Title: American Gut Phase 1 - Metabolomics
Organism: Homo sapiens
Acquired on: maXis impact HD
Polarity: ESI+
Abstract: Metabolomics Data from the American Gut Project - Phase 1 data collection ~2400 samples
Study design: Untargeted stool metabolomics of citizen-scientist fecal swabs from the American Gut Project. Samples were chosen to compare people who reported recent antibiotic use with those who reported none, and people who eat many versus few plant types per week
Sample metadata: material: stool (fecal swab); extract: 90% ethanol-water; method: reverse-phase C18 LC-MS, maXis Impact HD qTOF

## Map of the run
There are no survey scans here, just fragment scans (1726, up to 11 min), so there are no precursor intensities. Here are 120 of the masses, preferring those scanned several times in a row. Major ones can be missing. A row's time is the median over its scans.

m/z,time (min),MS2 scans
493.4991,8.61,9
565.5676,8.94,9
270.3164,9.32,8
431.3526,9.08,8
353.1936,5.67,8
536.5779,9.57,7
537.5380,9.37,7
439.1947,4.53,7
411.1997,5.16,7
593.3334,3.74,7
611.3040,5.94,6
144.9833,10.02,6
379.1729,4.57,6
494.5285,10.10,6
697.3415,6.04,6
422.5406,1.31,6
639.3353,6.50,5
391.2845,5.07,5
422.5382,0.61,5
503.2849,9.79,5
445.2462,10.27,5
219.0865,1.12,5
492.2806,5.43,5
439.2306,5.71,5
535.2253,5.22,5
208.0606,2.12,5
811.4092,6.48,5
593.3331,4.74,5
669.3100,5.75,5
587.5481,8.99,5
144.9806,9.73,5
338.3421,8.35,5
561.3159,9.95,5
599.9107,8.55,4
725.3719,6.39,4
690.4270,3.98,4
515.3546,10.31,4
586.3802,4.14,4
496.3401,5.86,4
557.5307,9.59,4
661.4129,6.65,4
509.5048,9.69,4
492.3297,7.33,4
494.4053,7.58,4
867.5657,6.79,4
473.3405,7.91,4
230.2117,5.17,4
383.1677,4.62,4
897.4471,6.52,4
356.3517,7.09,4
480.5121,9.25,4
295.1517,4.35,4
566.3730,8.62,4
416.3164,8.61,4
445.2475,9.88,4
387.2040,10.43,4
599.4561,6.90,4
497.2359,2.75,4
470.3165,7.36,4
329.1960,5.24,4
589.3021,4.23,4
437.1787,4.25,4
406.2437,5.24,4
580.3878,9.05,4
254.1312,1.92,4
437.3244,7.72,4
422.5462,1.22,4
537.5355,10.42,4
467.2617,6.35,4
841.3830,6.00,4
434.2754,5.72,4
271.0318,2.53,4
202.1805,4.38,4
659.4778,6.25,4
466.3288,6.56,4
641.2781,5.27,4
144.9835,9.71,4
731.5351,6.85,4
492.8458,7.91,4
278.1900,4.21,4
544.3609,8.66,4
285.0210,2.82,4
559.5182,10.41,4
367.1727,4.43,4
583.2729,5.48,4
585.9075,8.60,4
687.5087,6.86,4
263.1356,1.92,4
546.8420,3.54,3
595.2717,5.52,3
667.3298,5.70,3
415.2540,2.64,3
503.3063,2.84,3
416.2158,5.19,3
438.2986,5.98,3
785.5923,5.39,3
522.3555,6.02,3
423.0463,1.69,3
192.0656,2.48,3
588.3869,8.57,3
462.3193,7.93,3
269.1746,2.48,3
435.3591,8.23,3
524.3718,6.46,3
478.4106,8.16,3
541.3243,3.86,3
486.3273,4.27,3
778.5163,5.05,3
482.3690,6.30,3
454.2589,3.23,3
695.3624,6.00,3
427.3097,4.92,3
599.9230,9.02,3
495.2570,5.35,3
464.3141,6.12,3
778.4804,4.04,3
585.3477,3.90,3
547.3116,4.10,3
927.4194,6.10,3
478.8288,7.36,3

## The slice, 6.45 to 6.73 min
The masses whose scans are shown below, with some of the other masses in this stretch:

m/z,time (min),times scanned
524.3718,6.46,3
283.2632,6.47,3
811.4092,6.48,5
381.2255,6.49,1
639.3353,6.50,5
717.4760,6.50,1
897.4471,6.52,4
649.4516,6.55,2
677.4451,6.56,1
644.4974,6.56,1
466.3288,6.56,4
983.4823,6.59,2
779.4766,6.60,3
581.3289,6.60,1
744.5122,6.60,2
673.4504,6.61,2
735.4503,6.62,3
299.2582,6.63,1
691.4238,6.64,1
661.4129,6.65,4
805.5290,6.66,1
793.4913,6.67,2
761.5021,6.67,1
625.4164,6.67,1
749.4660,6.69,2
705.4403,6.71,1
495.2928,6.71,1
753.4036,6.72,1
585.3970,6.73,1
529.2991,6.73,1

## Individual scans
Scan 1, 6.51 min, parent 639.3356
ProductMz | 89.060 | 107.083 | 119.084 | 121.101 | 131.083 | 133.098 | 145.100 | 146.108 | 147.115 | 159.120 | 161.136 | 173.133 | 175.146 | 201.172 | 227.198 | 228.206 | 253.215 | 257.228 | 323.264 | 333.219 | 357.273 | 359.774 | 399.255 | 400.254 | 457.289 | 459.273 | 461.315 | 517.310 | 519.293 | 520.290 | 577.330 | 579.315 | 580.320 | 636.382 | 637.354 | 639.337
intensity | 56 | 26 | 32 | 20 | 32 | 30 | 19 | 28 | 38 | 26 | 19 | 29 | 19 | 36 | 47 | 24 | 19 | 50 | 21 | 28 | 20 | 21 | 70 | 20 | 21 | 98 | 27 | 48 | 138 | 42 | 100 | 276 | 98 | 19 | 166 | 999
Ion formula probably C31H52NaO12+. Confidence 0.58.
Annotated peaks: 89.060 = C4H9O2+; 121.101 = C9H13+; 146.108 = C11H14+•; 173.133 = C13H17+; 457.289 = C26H42NaO5+; 459.273 = C25H40NaO6+; 517.310 = C28H46NaO7+; 577.330 = C30H50NaO9+; 639.337 = C31H52NaO12+ (precursor)

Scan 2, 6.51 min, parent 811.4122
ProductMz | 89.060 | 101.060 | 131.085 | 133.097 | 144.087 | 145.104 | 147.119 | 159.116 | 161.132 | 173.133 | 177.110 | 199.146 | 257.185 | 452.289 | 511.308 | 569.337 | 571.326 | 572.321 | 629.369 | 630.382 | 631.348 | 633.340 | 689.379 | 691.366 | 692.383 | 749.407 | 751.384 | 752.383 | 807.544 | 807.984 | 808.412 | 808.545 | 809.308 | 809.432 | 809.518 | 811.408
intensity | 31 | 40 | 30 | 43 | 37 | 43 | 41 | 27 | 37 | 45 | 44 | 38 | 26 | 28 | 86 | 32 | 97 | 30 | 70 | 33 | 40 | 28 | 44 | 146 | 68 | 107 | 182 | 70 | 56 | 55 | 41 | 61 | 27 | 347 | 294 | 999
Ion formula probably C39H64NaO16+. A better scan would help confirm this.

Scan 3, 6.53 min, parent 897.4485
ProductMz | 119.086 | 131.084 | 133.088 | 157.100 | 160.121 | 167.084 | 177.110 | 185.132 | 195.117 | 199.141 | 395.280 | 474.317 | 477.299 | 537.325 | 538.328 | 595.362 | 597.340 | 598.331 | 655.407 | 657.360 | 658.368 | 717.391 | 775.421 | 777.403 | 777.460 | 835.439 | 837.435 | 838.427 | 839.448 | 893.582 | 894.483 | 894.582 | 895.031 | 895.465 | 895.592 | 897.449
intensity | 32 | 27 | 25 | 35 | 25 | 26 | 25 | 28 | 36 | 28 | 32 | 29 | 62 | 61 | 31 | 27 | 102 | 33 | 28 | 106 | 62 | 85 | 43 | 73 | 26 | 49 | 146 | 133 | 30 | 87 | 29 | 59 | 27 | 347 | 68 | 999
Ion formula probably C43H70NaO18+. A better scan would help confirm this. Confidence 0.79.
Annotated peaks: 119.086 = C9H11+; 157.100 = C12H13+; 185.132 = C14H17+; 195.117 = C15H15+; 395.280 = C23H39O5+; 597.340 = C33H50NaO8+; 655.407 = C35H59O11+; 657.360 = C35H54NaO10+; 658.368 = C35H55NaO10+•; 835.439 = C42H68NaO15+; 838.427 = C41H67NaO16+•; 897.449 = C43H70NaO18+ (precursor)

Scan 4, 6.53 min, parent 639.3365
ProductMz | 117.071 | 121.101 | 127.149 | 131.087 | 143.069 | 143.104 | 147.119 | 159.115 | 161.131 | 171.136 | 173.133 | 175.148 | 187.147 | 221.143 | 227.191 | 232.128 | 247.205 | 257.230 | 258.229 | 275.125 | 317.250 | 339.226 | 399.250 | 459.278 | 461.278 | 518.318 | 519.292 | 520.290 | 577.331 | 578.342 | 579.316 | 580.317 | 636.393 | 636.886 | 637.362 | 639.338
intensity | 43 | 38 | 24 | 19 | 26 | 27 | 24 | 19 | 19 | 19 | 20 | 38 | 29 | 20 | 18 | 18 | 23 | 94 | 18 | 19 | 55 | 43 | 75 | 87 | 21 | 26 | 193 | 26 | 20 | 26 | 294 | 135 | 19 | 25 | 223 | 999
Ion formula probably C31H52NaO12+. A better scan would help confirm this. Confidence 0.79.
Annotated peaks: 117.071 = C9H9+; 121.101 = C9H13+; 143.069 = C7H11O3+; 173.133 = C13H17+; 175.148 = C13H19+; 187.147 = C14H19+; 247.205 = C17H27O+; 275.125 = C14H20NaO4+; 399.250 = C23H36NaO4+; 459.278 = C20H43O11+; 577.331 = C30H50NaO9+; 639.338 = C31H52NaO12+ (precursor)

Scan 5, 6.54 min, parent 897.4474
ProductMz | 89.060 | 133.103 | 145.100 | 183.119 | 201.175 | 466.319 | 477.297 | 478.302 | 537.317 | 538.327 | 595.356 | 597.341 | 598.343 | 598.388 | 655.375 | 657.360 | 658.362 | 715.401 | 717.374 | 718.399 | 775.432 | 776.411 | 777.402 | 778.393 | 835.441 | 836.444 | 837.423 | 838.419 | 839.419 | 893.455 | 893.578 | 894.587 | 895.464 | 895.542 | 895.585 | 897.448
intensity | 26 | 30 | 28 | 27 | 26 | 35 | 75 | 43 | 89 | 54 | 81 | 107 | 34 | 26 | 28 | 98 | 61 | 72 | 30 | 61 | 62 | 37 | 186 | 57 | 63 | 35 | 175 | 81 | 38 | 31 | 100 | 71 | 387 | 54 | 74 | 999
Ion formula probably C43H70NaO18+. A better scan would help confirm this. Confidence 0.78.
Annotated peaks: 89.060 = C4H9O2+; 145.100 = C11H13+; 478.302 = C29H43NaO4+•; 537.317 = C31H46NaO6+; 538.327 = C31H47NaO6+•; 657.360 = C35H54NaO10+; 835.441 = C42H68NaO15+; 837.423 = C41H66NaO16+; 897.448 = C43H70NaO18+ (precursor)

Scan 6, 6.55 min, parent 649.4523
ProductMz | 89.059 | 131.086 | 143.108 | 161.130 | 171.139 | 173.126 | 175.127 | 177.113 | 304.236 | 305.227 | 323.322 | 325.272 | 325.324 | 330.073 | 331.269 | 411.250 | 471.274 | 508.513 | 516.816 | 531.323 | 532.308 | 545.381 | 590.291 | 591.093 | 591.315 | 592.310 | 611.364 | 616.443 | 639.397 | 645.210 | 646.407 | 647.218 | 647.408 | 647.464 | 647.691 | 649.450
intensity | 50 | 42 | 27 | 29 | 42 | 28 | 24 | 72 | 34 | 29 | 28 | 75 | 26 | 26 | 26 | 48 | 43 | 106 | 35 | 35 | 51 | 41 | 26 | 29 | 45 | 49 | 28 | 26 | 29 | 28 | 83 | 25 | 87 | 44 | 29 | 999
Ion formula probably C32H66NaO11+. A better scan would help confirm this.

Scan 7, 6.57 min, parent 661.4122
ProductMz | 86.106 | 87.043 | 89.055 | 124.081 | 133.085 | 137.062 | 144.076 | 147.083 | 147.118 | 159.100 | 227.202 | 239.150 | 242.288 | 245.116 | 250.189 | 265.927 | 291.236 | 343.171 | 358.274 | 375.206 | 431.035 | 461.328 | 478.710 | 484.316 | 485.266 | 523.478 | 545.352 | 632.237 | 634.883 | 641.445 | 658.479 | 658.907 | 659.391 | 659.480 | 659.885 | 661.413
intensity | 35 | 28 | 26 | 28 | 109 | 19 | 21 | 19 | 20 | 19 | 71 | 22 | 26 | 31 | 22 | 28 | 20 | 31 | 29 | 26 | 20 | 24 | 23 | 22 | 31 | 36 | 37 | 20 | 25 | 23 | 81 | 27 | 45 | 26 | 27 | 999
Ion formula probably C34H61O12+. A better scan would help confirm this.

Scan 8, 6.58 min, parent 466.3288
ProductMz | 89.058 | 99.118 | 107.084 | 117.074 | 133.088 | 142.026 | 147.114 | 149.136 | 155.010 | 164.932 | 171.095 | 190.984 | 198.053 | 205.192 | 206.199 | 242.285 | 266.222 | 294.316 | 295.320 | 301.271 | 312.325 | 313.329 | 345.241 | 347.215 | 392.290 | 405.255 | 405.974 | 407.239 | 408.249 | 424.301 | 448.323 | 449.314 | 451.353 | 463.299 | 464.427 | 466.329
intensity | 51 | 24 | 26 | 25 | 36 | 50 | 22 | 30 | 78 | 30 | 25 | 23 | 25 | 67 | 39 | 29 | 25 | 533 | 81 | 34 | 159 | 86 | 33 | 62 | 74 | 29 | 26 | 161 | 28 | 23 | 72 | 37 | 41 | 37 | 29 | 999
Probably LPE O-18:1, C23H48NO6P, as [M+H]+. Confidence 0.75.
Annotated peaks: 142.026 = C2H9NO4P+; 155.010 = C3H8O5P+; 242.285 = C16H36N+; 294.316 = C20H40N+; 312.325 = C20H42NO+; 392.290 = C20H43NO4P+; 408.249 = C19H39NO6P+; 466.329 = C23H49NO6P+ (precursor)

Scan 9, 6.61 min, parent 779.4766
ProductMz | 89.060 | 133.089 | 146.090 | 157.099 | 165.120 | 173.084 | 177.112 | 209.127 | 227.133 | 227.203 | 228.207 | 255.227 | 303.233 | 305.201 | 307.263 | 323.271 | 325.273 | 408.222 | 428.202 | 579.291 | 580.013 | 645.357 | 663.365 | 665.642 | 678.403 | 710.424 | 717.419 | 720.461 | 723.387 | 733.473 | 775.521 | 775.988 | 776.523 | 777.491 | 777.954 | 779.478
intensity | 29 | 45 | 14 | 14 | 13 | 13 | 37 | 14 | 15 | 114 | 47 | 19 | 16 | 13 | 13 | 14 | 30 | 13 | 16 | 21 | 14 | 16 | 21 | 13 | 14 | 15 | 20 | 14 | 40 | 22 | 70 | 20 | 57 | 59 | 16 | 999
Neutral losses: CH2O2 to 733.473. Fragments with one fitting formula: 89.060 C4H9O2+.

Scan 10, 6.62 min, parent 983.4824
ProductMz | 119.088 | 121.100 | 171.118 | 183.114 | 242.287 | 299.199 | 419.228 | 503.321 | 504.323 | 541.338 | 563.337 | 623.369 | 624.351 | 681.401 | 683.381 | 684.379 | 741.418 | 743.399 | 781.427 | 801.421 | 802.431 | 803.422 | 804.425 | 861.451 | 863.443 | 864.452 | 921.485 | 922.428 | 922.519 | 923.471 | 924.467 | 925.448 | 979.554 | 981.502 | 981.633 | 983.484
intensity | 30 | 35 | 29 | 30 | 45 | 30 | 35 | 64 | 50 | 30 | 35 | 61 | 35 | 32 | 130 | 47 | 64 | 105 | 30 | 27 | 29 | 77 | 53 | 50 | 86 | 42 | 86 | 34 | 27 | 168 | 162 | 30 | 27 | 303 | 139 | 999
Ion formula probably C47H76NaO20+. A better scan would help confirm this. Confidence 0.86.
Annotated peaks: 121.100 = C9H13+; 171.118 = C13H15+; 419.228 = C20H35O9+; 541.338 = C29H49O9+; 563.337 = C26H52NaO11+; 624.351 = C33H52O11+•; 684.379 = C37H57NaO10+•; 741.418 = C40H62NaO11+; 804.425 = C41H65NaO14+•; 861.451 = C42H69O18+; 864.452 = C45H68O16+•; 921.485 = C46H74NaO17+; 983.484 = C47H76NaO20+ (precursor)

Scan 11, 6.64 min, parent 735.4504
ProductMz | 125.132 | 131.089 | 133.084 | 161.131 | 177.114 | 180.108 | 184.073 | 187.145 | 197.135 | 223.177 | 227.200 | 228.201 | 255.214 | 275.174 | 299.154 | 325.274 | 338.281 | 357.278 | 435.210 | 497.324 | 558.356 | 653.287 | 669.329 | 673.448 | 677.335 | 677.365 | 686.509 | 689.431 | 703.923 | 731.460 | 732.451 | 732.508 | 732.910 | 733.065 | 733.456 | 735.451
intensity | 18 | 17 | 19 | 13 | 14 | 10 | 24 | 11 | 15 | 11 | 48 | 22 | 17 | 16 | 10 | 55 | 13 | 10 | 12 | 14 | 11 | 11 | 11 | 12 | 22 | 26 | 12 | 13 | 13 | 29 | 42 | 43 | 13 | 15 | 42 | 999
Fragments with one fitting formula: 161.131 C12H17+, 125.132 C9H17+.

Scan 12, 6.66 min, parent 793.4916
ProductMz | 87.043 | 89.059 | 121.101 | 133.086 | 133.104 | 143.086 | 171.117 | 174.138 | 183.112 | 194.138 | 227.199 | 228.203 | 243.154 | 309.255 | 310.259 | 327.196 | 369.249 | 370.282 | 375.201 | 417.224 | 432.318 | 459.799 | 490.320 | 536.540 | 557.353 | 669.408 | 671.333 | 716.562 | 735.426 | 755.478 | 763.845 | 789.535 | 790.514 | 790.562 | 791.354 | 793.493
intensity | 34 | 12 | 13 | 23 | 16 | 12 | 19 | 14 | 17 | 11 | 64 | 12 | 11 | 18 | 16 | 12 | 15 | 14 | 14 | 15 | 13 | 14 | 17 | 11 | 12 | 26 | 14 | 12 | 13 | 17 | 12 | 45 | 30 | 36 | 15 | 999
Ion formula C38H74NaO15+; adduct and structure open. Another ion of the same compound would help confirm this.

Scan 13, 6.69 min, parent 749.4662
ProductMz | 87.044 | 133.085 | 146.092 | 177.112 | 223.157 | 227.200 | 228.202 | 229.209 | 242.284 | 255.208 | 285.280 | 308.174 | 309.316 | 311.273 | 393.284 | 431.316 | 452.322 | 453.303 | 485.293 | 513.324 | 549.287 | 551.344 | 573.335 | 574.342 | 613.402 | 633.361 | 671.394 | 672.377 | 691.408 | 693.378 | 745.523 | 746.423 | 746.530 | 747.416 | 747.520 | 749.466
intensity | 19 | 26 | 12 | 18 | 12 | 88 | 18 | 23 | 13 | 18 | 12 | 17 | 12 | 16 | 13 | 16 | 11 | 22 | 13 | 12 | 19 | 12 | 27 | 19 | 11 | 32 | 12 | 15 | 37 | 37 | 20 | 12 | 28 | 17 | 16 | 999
Ion formula C36H70NaO14+; adduct and structure open. Another ion of the same compound would help confirm this.

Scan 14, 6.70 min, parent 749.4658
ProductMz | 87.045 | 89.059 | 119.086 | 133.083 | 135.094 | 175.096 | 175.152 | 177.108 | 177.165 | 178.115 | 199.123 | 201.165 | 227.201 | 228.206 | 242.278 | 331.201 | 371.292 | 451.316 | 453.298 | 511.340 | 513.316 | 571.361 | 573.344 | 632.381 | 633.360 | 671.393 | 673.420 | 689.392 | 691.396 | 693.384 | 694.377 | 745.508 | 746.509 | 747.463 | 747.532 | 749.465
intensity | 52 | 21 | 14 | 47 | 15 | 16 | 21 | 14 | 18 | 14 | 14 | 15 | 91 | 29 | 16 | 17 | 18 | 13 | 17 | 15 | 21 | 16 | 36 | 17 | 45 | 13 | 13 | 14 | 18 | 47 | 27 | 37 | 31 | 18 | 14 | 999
Ion formula C36H70NaO14+; adduct and structure open. Another ion of the same compound would help confirm this.

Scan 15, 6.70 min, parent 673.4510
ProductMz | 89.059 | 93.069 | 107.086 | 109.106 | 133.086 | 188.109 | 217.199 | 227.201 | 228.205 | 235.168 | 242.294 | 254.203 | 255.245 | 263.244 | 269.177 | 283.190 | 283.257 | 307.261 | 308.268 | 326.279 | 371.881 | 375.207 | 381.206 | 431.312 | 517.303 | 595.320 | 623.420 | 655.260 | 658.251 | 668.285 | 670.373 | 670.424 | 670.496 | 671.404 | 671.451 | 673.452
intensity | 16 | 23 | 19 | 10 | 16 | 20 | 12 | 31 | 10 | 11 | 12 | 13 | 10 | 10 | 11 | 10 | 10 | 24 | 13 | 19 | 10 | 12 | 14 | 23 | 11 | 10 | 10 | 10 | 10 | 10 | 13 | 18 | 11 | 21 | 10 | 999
Ion formula probably C36H65O11+. A better scan would help confirm this.

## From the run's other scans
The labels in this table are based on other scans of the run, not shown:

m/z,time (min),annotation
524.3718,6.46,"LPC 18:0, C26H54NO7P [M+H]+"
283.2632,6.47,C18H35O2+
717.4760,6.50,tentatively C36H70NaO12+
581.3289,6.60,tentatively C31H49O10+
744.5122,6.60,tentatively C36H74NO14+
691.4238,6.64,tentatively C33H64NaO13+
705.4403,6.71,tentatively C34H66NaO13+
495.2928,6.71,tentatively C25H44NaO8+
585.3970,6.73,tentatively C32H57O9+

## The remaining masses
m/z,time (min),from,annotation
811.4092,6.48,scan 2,tentatively C39H64NaO16+
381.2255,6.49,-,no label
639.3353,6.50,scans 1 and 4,tentatively C31H52NaO12+
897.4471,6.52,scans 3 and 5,tentatively C43H70NaO18+
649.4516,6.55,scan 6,tentatively C32H66NaO11+
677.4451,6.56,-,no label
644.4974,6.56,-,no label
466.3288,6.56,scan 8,"likely LPE O-18:1, C23H48NO6P [M+H]+"
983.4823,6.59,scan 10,tentatively C47H76NaO20+
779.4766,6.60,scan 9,no label
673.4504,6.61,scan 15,tentatively C36H65O11+
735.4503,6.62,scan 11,no label
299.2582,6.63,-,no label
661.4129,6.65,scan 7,tentatively C34H61O12+
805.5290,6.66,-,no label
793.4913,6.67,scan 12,probably C38H74NaO15+
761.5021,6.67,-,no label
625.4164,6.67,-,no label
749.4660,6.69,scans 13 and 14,probably C36H70NaO14+
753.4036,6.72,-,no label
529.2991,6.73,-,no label